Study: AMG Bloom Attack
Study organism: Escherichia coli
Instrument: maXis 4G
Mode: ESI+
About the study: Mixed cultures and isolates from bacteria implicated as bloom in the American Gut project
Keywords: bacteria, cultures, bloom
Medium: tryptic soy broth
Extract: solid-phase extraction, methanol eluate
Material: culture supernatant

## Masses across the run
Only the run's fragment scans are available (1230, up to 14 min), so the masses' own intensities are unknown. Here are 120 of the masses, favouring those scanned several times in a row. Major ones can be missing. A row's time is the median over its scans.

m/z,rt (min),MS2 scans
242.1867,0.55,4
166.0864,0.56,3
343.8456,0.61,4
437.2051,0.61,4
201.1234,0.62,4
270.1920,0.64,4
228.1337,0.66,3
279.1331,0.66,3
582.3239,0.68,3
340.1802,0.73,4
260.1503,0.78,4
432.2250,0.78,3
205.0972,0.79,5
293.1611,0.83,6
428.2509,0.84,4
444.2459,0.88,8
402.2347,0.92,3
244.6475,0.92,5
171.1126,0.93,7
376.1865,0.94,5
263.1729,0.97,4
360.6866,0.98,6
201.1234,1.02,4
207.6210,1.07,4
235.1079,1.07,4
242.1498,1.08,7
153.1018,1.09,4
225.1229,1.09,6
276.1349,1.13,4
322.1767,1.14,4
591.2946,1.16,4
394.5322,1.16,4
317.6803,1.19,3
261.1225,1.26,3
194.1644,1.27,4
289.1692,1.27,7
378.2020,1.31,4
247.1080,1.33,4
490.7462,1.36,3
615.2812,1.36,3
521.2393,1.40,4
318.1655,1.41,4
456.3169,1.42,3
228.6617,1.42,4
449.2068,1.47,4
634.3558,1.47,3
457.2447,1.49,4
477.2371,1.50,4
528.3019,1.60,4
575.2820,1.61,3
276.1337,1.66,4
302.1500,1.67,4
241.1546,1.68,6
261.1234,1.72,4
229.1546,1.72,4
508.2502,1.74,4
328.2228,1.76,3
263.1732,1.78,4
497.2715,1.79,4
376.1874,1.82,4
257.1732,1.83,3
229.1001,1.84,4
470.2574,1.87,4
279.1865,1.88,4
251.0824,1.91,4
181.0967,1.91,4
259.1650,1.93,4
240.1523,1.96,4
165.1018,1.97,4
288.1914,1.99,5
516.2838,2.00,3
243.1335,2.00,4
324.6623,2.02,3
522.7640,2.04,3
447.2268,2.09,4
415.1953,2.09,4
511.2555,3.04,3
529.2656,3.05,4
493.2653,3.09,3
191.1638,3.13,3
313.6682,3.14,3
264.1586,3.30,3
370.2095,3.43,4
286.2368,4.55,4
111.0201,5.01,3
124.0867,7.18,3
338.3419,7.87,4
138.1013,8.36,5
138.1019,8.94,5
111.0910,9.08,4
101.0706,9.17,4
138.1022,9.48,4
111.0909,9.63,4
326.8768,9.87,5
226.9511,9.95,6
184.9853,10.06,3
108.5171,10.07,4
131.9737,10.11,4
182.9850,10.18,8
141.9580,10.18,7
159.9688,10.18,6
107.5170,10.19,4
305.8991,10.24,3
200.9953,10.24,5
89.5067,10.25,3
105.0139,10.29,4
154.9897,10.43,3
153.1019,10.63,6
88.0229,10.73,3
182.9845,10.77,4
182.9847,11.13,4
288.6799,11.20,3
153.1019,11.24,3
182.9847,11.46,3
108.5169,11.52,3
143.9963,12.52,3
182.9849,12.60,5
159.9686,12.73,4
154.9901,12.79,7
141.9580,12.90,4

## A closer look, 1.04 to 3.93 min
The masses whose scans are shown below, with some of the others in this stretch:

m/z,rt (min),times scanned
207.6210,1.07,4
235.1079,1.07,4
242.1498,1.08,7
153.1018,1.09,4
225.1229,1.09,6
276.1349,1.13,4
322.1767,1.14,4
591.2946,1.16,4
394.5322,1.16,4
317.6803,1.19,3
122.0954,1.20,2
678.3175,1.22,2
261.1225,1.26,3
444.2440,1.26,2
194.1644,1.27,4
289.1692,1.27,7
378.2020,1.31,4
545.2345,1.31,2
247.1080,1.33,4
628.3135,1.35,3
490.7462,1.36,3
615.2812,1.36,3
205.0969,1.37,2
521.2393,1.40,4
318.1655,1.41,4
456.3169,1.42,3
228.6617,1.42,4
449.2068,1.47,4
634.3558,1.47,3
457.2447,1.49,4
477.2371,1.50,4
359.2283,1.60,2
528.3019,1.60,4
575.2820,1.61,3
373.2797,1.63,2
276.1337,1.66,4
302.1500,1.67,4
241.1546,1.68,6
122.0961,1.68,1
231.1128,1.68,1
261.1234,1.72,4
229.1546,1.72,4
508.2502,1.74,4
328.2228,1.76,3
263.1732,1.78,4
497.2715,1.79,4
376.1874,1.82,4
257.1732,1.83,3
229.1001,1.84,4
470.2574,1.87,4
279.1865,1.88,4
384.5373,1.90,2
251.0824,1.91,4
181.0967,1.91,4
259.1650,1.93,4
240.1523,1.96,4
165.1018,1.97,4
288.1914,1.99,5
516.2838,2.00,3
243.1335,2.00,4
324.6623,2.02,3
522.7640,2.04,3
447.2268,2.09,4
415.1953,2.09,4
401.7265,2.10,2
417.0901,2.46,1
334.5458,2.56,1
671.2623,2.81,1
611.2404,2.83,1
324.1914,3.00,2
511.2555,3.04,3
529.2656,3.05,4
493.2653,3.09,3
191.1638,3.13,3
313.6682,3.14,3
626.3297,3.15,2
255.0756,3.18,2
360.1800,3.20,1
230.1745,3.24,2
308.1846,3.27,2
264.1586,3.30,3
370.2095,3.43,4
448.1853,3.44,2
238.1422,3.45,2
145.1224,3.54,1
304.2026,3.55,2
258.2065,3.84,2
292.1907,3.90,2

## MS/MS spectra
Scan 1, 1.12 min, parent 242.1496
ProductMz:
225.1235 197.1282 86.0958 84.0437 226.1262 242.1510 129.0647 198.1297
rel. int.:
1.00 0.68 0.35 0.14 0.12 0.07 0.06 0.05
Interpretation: Tentatively CC(C)CC1NC(=O)C(CCC(N)=O)NC1=O or a related isomer (C11H19N3O3, [M+H]+). Class: Carboxylic acids and derivatives.
Peak assignments: 84.0437 C4H6NO+; 86.0958 C5H12N+; 129.0647 C5H9N2O2+; 197.1282 C10H17N2O2+ loss of CH3NO; 225.1235 C11H17N2O3+ loss of NH3; 242.1510 precursor

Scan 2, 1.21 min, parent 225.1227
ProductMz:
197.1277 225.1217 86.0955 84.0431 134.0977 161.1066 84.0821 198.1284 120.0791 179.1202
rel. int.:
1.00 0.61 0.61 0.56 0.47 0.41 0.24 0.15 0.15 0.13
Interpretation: Elutes with scan 1, and together they fit one molecule, C11H19N3O3, as [M+H]+ there and [M+H-NH3]+ here. So this ion is probably C11H17N2O3+.
Chance of each structure for C11H18N2O4 [M+H-H2O]+: Pyroglutamylleucine, CC(C)CC(NC(=O)C1CCC(=O)N1)C(=O)O 17%; CC(C)CC1NC(=O)C(CCC(=O)O)NC1=O 6%; 3-(5-butan-2-yl-3,6-dioxopiperazin-2-yl)propanoic acid, CCC(C)C1NC(=O)C(CCC(=O)O)NC1=O 4%; none of these 73%
Peak assignments: 84.0431 C4H6NO+; 84.0821 C5H10N+; 86.0955 C5H12N+; 120.0791 C8H10N+; 134.0977 C9H12N+ loss of C2H5NO3; 161.1066 C10H13N2+ loss of CH2O2 + H2O; 197.1277 C10H17N2O2+ loss of CO; 225.1217 precursor

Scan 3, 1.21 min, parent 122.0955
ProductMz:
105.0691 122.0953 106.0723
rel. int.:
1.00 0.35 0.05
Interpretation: Ion formula C8H12N+; adduct and structure open.
Peak assignments: 105.0691 C8H9+ loss of NH3; 122.0953 precursor

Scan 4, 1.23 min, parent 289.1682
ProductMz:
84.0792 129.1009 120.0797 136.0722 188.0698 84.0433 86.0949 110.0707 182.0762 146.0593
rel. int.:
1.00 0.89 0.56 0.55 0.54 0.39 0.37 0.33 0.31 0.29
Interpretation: Fragments with one fitting formula: 86.0949 C5H12N+, 84.0792 C5H10N+.

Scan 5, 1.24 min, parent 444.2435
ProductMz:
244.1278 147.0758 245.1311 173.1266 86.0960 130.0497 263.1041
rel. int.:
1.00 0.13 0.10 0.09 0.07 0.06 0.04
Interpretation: C19H34N5O7+; most likely C19H33N5O7 as [M+H]+. No structure assigned.
Chance of each structure for C19H33N5O7 [M+H]+: CCC(C)C(NC(=O)C(N)CO)C(=O)N1CCCC1C(=O)NC(CCC(N)=O)C(=O)O (in silico) 13%; CC(C)CC(NC(=O)C(N)CO)C(=O)N1CCCC1C(=O)NC(CCC(N)=O)C(=O)O (in silico) 6%; none of these 81%
Peak assignments: 86.0960 C5H12N+; 130.0497 C5H8NO3+; 147.0758 C5H11N2O3+; 244.1278 C10H18N3O4+

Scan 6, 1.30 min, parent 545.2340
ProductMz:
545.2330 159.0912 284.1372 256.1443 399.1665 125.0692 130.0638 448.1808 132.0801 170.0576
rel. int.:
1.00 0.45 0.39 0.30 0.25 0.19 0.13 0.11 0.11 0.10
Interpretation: C25H33N6O8+; most likely C25H32N6O8 as [M+H]+. No structure assigned.
Chance of each structure for C25H32N6O8 [M+H]+: NC(=O)CCC(NC(=O)C(CC(=O)O)NC(=O)C(Cc1c[nH]c2ccccc12)NC(=O)C1CCCN1)C(=O)O (in silico) 21%; none of these 79%
Peak assignments: 130.0638 C9H8N+; 132.0801 C9H10N+; 159.0912 C10H11N2+; 256.1443 C15H18N3O+; 399.1665 C20H23N4O5+; 448.1808 C20H26N5O7+ loss of C5H7NO; 545.2330 precursor

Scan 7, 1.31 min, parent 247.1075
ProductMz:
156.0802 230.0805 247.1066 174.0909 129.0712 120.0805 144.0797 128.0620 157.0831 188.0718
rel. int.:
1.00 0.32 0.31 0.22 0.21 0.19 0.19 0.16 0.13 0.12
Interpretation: Ion formula C13H15N2O3+; adduct and structure open.
Peak assignments: 120.0805 C8H10N+; 129.0712 C10H9+; 144.0797 C10H10N+; 156.0802 C11H10N+ loss of C2H5NO3; 174.0909 C11H12NO+ loss of C2H3NO2; 188.0718 C11H10NO2+ loss of C2H5NO; 230.0805 C13H12NO3+ loss of NH3; 247.1066 precursor

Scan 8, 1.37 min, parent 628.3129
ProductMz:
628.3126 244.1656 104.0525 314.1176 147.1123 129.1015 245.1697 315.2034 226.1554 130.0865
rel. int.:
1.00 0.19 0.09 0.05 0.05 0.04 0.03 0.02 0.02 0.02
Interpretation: C27H46N7O8S+; most likely C27H45N7O8S as [M+H]+. No structure assigned.
Chance of each structure for C27H45N7O8S [M+H]+: CSCCC(NC(=O)C(C)NC(=O)C1CCC(=O)N1)C(=O)NC(C)C(=O)N1CCCC1C(=O)NC(CCCCN)C(=O)O (in silico) 20%; none of these 80%
Peak assignments: 104.0525 C4H10NS+; 129.1015 C6H13N2O+; 130.0865 C6H12NO2+; 147.1123 C6H15N2O2+; 226.1554 C11H20N3O2+; 244.1656 C11H22N3O3+; 628.3126 precursor

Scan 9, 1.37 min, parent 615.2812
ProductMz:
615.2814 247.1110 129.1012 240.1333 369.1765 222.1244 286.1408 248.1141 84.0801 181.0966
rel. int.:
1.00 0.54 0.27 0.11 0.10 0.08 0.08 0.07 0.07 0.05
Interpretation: C26H43N6O9S+; most likely C26H42N6O9S as [M+H]+. No structure assigned.
Chance of each structure for C26H42N6O9S [M+H]+: CSCCC(NC(=O)C1CCCN1C(=O)C(CCC(=O)O)NC(=O)C(CCCCN)NC(=O)C1CCC(=O)N1)C(=O)O (in silico) 23%; none of these 77%
Peak assignments: 84.0801 C5H10N+; 129.1012 C6H13N2O+; 181.0966 C9H13N2O2+; 240.1333 C11H18N3O3+; 615.2814 precursor

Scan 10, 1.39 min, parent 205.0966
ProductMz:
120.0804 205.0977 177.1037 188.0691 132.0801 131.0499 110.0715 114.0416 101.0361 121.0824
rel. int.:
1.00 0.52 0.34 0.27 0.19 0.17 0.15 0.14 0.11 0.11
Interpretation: Ion formula C11H13N2O2+; adduct and structure open.
Chance of each structure for C11H12N2O2 [M+H]+: O=C1CNC(=O)C(Cc2ccccc2)N1 25%; none of these 75%
Peak assignments: 120.0804 C8H10N+ loss of C3H3NO2; 131.0499 C9H7O+ loss of C2H6N2O; 132.0801 C9H10N+ loss of C2H3NO2; 188.0691 C11H10NO2+ loss of NH3; 205.0977 precursor

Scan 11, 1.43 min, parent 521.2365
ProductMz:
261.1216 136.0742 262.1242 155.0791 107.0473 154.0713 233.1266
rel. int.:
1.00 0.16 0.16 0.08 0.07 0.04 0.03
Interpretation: Ion formula C28H33N4O6+; adduct and structure open. Class: Carboxylic acids and derivatives.
Peak assignments: 154.0713 C4H12NO5+; 261.1216 C14H17N2O3+

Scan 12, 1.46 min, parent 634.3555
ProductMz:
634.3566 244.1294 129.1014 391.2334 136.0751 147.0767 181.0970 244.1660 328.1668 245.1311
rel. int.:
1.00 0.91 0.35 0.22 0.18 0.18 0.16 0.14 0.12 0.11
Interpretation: C30H48N7O8+; most likely C30H47N7O8 as [M+H]+. No structure assigned.
Chance of each structure for C30H47N7O8 [M+H]+: CC(C)C(NC(=O)C(CCCCN)NC(=O)C(N)Cc1ccc(O)cc1)C(=O)N1CCCC1C(=O)NC(CCC(N)=O)C(=O)O (in silico) 21%; CC(C)C(NC(=O)C(Cc1ccc(O)cc1)NC(=O)C(N)CCCCN)C(=O)N1CCCC1C(=O)NC(CCC(N)=O)C(=O)O (in silico) 4%; none of these 75%
Peak assignments: 129.1014 C6H13N2O+; 136.0751 C8H10NO+; 147.0767 C5H11N2O3+; 181.0970 C9H13N2O2+; 244.1660 C11H22N3O3+; 634.3566 precursor

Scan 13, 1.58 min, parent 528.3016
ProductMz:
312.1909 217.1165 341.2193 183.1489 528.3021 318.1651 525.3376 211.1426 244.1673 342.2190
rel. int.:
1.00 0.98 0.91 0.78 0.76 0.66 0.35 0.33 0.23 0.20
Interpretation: C24H42N5O8+; most likely C24H41N5O8 as [M+H]+. No structure assigned.
Chance of each structure for C24H41N5O8 [M+H]+: CCC(C)C(NC(=O)C1CCCN1)C(=O)NC(C(=O)N1CCCC1C(=O)NC(C(=O)O)C(C)O)C(C)O (in silico) 8%; CC(C)CC(NC(=O)C1CCCN1)C(=O)NC(C(=O)N1CCCC1C(=O)NC(C(=O)O)C(C)O)C(C)O (in silico) 5%; none of these 87%
Peak assignments: 183.1489 C10H19N2O+; 211.1426 C11H19N2O2+; 312.1909 C15H26N3O4+; 318.1651 C13H24N3O6+; 528.3021 precursor

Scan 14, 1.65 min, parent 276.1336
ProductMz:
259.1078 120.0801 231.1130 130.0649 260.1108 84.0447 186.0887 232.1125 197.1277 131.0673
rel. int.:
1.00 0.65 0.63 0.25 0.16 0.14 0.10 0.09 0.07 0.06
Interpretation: Ion formula C14H18N3O3+; adduct and structure open. Class: Carboxylic acids and derivatives.
Peak assignments: 84.0447 C4H6NO+; 120.0801 C8H10N+; 130.0649 C9H8N+; 186.0887 C7H12N3O3+ loss of C7H6; 231.1130 C13H15N2O2+ loss of CH3NO; 259.1078 C14H15N2O3+ loss of NH3

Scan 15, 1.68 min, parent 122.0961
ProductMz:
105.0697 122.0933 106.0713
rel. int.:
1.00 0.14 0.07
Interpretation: Ion formula C8H12N+; adduct and structure open. Class: Benzene and substituted derivatives.
Peak assignments: 105.0697 C8H9+ loss of NH3

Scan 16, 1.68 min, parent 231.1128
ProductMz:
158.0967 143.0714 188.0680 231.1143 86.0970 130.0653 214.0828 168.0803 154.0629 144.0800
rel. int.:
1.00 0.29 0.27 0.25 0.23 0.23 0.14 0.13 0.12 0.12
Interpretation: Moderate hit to Tetrahydroharman-3-carboxylic acid, CC1NC(C(=O)O)Cc2c1[nH]c1ccccc21; C13H14N2O2 as [M+H]+. The formula is firmer than the structure.
Peak assignments: 130.0653 C9H8N+; 144.0800 C10H10N+ loss of C3H5NO2; 158.0967 C11H12N+ loss of C2H3NO2; 168.0803 C12H10N+ loss of CH5NO2; 231.1143 precursor

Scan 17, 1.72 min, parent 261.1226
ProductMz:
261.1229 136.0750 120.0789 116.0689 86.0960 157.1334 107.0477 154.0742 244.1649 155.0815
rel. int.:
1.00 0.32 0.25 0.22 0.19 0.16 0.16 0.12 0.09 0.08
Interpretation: Ion formula C14H17N2O3+; adduct and structure open. Class: Carboxylic acids and derivatives.
Peak assignments: 86.0960 C5H12N+; 107.0477 C7H7O+; 116.0689 C5H10NO2+; 120.0789 C8H10N+; 136.0750 C8H10NO+; 155.0815 C7H11N2O2+; 261.1229 precursor

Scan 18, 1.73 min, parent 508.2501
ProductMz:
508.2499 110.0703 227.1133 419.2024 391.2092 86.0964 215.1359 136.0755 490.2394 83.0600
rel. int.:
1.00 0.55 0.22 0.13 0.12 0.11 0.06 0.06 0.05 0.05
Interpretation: C22H34N7O7+; most likely C22H33N7O7 as [M+H]+. No structure assigned.
Chance of each structure for C22H33N7O7 [M+H]+: CC(C)CC(NC(=O)CNC(=O)C1CCC(=O)N1)C(=O)NC(Cc1cnc[nH]1)C(=O)NC(C)C(=O)O (in silico) 7%; CCC(C)C(NC(=O)CNC(=O)C1CCC(=O)N1)C(=O)NC(Cc1cnc[nH]1)C(=O)NC(C)C(=O)O (in silico) 5%; none of these 88%
Peak assignments: 83.0600 C4H7N2+; 86.0964 C5H12N+; 110.0703 C5H8N3+; 136.0755 C8H10NO+; 391.2092 C18H27N6O4+; 419.2024 C19H27N6O5+ loss of C3H7NO2; 490.2394 C22H32N7O6+ loss of H2O; 508.2499 precursor

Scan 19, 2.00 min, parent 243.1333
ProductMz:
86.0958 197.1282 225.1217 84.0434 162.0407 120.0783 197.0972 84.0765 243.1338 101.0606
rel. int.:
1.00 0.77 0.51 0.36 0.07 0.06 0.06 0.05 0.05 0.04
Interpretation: C11H19N2O4+; most likely C11H18N2O4 as [M+H]+. No structure assigned.
Chance of each structure for C11H18N2O4 [M+H]+: 3-(5-butan-2-yl-3,6-dioxopiperazin-2-yl)propanoic acid, CCC(C)C1NC(=O)C(CCC(=O)O)NC1=O 7%; PyroglutamylIsoleucine, CCC(C)C(NC(=O)C1CCC(=O)N1)C(=O)O 6%; Pyroglutamylleucine, CC(C)CC(NC(=O)C1CCC(=O)N1)C(=O)O 5%; none of these 82%
Peak assignments: 84.0434 C4H6NO+; 86.0958 C5H12N+; 197.1282 C10H17N2O2+ loss of CH2O2; 225.1217 C11H17N2O3+ loss of H2O; 243.1338 precursor

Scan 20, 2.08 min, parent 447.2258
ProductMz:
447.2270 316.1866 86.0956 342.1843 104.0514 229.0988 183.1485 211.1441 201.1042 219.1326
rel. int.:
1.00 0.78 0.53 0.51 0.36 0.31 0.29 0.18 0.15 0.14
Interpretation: C19H35N4O6S+; most likely C19H34N4O6S as [M+H]+. No structure assigned.
Chance of each structure for C19H34N4O6S [M+H]+: CSCCC(N)C(=O)N1CCCC1C(=O)NC(CC(C)C)C(=O)NC(CO)C(=O)O (in silico) 8%; CCC(C)C(NC(=O)C1CCCN1C(=O)C(N)CCSC)C(=O)NC(CO)C(=O)O (in silico) 7%; none of these 85%
Peak assignments: 86.0956 C5H12N+; 104.0514 C4H10NS+; 183.1485 C10H19N2O+; 201.1042 C9H17N2OS+; 211.1441 C11H19N2O2+; 219.1326 C9H19N2O4+; 342.1843 C16H28N3O3S+

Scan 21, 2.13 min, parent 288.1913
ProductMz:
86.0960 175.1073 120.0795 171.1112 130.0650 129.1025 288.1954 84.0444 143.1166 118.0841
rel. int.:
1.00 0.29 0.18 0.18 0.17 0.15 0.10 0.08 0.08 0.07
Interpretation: C13H26N3O4+; most likely C13H25N3O4 as [M+H]+. No structure assigned.
Chance of each structure for C13H25N3O4 [M+H]+: Leu-Gly-Val, CC(C)CC(N)C(=O)NCC(=O)NC(C(=O)O)C(C)C 28%; Ile-Gly-Val, CCC(C)C(N)C(=O)NCC(=O)NC(C(=O)O)C(C)C 17%; none of these 55%
Peak assignments: 84.0444 C4H6NO+; 86.0960 C5H12N+; 120.0795 C8H10N+; 129.1025 C6H13N2O+; 130.0650 C9H8N+; 143.1166 C7H15N2O+; 171.1112 C8H15N2O2+; 175.1073 C7H15N2O3+

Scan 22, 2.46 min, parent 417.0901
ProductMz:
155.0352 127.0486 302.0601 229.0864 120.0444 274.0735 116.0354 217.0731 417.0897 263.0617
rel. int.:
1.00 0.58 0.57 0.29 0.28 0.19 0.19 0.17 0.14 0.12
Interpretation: Not annotated.

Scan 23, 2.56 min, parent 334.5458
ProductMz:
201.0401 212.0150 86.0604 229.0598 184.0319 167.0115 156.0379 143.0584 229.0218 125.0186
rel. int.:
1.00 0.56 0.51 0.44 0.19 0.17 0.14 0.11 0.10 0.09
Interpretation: Fragments with one fitting formula: 86.0604 C4H8NO+.

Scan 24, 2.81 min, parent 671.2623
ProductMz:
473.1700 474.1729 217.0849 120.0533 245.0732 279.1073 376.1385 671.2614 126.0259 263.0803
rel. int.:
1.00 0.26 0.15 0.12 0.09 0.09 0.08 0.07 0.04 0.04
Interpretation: No annotation.

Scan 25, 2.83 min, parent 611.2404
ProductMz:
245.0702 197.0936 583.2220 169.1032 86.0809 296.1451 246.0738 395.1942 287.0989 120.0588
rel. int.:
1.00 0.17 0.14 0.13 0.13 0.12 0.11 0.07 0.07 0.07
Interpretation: Formula C33H33F3N2O6 ([M+H]+), rings plus double bonds: 17. No structure assigned.

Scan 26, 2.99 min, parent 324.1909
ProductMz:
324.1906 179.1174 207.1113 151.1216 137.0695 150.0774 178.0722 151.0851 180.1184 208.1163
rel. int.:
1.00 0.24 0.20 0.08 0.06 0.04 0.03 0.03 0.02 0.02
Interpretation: C16H26N3O4+; most likely C16H25N3O4 as [M+H]+. No structure assigned.
Peak assignments: 137.0695 C7H9N2O+; 150.0774 C5H12NO4+; 151.0851 C8H11N2O+; 151.1216 C9H15N2+; 179.1174 C10H15N2O+; 207.1113 C11H15N2O2+; 324.1906 precursor

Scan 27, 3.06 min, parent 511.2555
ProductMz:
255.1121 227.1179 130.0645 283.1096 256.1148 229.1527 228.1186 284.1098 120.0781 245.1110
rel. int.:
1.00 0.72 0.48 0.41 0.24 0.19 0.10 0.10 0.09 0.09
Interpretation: C27H35N4O6+; most likely C27H34N4O6 as [M+H]+. No structure assigned.
Peak assignments: 130.0645 C9H8N+; 227.1179 C14H15N2O+; 229.1527 C11H21N2O3+; 245.1110 C10H17N2O5+; 255.1121 C15H15N2O2+; 283.1096 C16H15N2O3+; 284.1098 C13H18NO6+

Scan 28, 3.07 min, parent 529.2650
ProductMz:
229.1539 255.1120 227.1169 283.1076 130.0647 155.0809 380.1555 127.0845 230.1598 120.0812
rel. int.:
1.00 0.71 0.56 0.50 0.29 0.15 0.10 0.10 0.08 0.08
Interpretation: Ion formula C27H37N4O7+; adduct and structure open. This ion alone may not settle the call.
Peak assignments: 120.0812 C8H10N+; 130.0647 C9H8N+; 155.0809 C7H11N2O2+; 227.1169 C14H15N2O+; 229.1539 C11H21N2O3+; 255.1120 C15H15N2O2+; 283.1076 C16H15N2O3+

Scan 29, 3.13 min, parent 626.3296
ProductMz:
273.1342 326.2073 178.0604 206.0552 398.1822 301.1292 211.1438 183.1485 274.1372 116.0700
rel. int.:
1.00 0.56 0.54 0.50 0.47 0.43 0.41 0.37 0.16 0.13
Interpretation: C31H44N7O7+; most likely C31H43N7O7 as [M+H]+. No structure assigned.
Peak assignments: 116.0700 C5H10NO2+; 178.0604 C8H8N3O2+; 183.1485 C10H19N2O+; 206.0552 C9H8N3O3+; 211.1438 C11H19N2O2+; 398.1822 C20H24N5O4+

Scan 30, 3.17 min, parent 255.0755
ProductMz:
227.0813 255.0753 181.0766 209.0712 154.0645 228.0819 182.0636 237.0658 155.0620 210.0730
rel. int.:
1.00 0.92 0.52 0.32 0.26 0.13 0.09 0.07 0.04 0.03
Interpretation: C14H11N2O3+; most likely C14H10N2O3 as [M+H]+. No structure assigned.
Chance of each structure for C14H10N2O3 [M+H]+: 9H-Pyrido(3,4-b)indole-3-carboxylic acid, 1-acetyl-, CC(=O)c1nc(C(=O)O)cc2c1[nH]c1ccccc12 15%; O=C(O)c1cc2c([nH]c3ccccc32)c(C=CO)n1 (in silico) 10%; none of these 75%
Peak assignments: 154.0645 C11H8N+; 181.0766 C12H9N2+ loss of C2H2O3; 209.0712 C13H9N2O+ loss of CH2O2; 227.0813 C13H11N2O2+ loss of CO; 237.0658 C14H9N2O2+ loss of H2O; 255.0753 precursor

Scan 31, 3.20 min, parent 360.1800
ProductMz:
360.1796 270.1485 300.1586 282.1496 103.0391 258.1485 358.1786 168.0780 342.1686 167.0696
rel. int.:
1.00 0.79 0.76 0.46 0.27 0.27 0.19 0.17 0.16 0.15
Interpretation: C20H26NO5+; most likely C20H25NO5 as [M+H]+. No structure assigned.
Peak assignments: 103.0391 C4H7O3+; 167.0696 C9H11O3+; 258.1485 C16H20NO2+; 270.1485 C17H20NO2+ loss of C3H6O3; 282.1496 C18H20NO2+ loss of C2H6O3; 300.1586 C18H22NO3+ loss of C2H4O2; 342.1686 C20H24NO4+ loss of H2O; 360.1796 precursor

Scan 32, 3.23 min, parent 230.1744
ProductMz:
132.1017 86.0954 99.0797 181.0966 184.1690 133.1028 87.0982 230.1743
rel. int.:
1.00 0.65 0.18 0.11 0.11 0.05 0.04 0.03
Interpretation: C12H24NO3+; most likely C12H23NO3 as [M+H]+. No structure assigned.
Peak assignments: 86.0954 C5H12N+; 99.0797 C6H11O+; 132.1017 C6H14NO2+ loss of C6H10O; 184.1690 C11H22NO+ loss of CH2O2; 230.1743 precursor

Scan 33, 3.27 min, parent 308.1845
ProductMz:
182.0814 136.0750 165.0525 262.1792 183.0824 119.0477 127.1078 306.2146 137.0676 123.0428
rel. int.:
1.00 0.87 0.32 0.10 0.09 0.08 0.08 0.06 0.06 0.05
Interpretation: Tentative: Tyr-C8:0 (C17H25NO4, [M+H]+), CCCCCCCC(=O)NC(Cc1ccc(O)cc1)C(=O)O, or a close isomer.
Peak assignments: 119.0477 C8H7O+; 123.0428 C7H7O2+; 136.0750 C8H10NO+; 165.0525 C9H9O3+; 182.0814 C9H12NO3+; 262.1792 C16H24NO2+ loss of CH2O2

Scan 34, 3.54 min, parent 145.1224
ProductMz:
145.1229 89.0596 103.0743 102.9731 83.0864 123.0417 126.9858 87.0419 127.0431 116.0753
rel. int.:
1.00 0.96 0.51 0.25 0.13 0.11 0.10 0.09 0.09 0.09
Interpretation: C8H17O2+; most likely C8H16O2 as [M+H]+. No structure assigned.
Chance of each structure for C8H16O2 [M+H]+: octanoate, CCCCCCCC(=O)O 46%; Methyl heptanoate, CCCCCCC(=O)OC 11%; Hexyl acetate, CCCCCCOC(C)=O 8%; none of these 35%
Peak assignments: 83.0864 C6H11+ loss of C2H6O2; 103.0743 C5H11O2+ loss of C3H6; 145.1229 precursor

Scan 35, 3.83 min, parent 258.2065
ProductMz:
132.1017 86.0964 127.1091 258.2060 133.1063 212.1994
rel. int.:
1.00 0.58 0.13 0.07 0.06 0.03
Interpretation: C14H28NO3+; most likely C14H27NO3 as [M+H]+. No structure assigned.
Chance of each structure for C14H27NO3 [M+H]+: Leu-C8:0, CCCCCCCC(=O)NC(CC(C)C)C(=O)O 14%; 3-methyl-2-(octanoylamino)pentanoic acid, CCCCCCCC(=O)NC(C(=O)O)C(C)CC (in silico) 6%; none of these 80%
Peak assignments: 86.0964 C5H12N+; 132.1017 C6H14NO2+; 258.2060 precursor

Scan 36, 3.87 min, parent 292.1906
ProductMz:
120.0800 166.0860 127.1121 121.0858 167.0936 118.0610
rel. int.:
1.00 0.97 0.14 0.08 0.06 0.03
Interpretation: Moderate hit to Phe-C8:0, CCCCCCCC(=O)NC(Cc1ccccc1)C(=O)O; C17H25NO3 as [M+H]+. The formula is firmer than the structure.
Peak assignments: 120.0800 C8H10N+; 127.1121 C8H15O+; 166.0860 C9H12NO2+

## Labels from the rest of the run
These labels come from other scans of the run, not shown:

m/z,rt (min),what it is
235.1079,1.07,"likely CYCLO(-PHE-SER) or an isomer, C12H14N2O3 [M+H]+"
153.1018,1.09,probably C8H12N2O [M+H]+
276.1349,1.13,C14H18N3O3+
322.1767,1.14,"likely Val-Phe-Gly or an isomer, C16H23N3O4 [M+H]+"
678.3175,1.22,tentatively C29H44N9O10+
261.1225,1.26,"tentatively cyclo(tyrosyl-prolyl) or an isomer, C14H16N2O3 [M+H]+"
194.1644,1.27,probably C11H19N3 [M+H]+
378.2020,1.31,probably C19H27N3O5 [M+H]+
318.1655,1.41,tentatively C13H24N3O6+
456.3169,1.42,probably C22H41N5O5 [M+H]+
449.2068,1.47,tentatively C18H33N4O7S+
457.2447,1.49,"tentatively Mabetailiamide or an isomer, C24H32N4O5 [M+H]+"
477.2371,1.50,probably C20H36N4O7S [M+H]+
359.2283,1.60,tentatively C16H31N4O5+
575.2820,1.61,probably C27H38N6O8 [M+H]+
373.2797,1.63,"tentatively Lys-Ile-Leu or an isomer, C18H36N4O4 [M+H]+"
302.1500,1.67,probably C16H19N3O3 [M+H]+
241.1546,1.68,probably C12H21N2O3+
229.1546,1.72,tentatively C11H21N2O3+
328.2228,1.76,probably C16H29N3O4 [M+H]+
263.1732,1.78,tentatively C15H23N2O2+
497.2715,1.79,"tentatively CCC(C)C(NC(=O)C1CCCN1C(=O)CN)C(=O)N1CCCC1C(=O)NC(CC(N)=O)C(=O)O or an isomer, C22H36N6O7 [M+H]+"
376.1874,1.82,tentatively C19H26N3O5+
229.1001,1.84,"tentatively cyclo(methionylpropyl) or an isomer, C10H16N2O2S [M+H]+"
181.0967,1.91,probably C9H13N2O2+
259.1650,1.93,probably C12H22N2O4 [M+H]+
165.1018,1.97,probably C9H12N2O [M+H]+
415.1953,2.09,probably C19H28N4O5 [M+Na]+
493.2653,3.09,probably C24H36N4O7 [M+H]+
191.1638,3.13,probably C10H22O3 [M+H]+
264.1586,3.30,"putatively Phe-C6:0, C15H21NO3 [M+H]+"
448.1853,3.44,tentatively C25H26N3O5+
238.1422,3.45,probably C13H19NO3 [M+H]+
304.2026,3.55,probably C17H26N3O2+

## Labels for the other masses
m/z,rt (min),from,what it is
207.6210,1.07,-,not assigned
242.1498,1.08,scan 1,"tentatively CC(C)CC1NC(=O)C(CCC(N)=O)NC1=O or an isomer, C11H19N3O3 [M+H]+"
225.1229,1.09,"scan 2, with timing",probably [M+H-NH3]+ of the molecule that gives 242.1498 (tentatively CC(C)CC1NC(=O)C(CCC(N)=O)NC1=O or an isomer)
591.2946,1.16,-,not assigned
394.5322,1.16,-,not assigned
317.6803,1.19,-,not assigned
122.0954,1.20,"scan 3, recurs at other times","C8H12N+ (perhaps background, or a peak's tail)"
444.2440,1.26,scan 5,probably C19H33N5O7 [M+H]+
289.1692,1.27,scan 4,not assigned
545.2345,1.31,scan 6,probably C25H32N6O8 [M+H]+
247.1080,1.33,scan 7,C13H15N2O3+
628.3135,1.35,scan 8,probably C27H45N7O8S [M+H]+
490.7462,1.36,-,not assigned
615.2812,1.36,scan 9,probably C26H42N6O9S [M+H]+
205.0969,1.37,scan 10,C11H13N2O2+
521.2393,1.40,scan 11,C28H33N4O6+
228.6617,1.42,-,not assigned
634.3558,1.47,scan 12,probably C30H47N7O8 [M+H]+
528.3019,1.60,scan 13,probably C24H41N5O8 [M+H]+
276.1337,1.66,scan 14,C14H18N3O3+
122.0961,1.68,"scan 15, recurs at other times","C8H12N+ (perhaps background, or a peak's tail)"
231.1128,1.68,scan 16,"tentatively Tetrahydroharman-3-carboxylic acid or an isomer, C13H14N2O2 [M+H]+"
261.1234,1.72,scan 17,C14H17N2O3+
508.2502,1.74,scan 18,probably C22H33N7O7 [M+H]+
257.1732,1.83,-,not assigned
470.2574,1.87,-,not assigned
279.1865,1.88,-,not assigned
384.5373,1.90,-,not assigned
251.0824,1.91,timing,probably [M+Na]+ of the molecule that gives 229.1001 (tentatively cyclo(methionylpropyl) or an isomer)
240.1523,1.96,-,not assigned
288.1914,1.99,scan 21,probably C13H25N3O4 [M+H]+
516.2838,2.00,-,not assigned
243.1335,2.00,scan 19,probably C11H18N2O4 [M+H]+
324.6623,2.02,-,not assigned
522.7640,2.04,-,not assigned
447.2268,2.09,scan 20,probably C19H34N4O6S [M+H]+
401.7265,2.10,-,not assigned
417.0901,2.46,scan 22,not assigned
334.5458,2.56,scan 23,not assigned
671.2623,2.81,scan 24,not assigned
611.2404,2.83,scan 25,probably C33H33F3N2O6 [M+H]+
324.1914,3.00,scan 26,probably C16H25N3O4 [M+H]+
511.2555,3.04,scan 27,probably C27H34N4O6 [M+H]+
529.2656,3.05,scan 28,probably C27H37N4O7+
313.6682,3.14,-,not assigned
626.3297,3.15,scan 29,probably C31H43N7O7 [M+H]+
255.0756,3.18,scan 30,probably C14H10N2O3 [M+H]+
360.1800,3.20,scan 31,probably C20H25NO5 [M+H]+
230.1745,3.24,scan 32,probably C12H23NO3 [M+H]+
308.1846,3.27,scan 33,"tentatively Tyr-C8:0 or an isomer, C17H25NO4 [M+H]+"
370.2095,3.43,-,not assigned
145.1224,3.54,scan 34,probably C8H16O2 [M+H]+
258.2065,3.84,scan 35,probably C14H27NO3 [M+H]+
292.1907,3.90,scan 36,"tentatively Phe-C8:0 or an isomer, C17H25NO3 [M+H]+"

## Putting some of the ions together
- At 1.08 min, 2 masses probably come from one molecule, tentatively CC(C)CC1NC(=O)C(CCC(N)=O)NC1=O or an isomer (C11H19N3O3): 242.1498 [M+H]+ and 225.1229 [M+H-NH3]+.
- At 1.84 min, 2 masses probably come from one molecule, tentatively cyclo(methionylpropyl) or an isomer (C10H16N2O2S): 229.1001 [M+H]+ and 251.0824 [M+Na]+.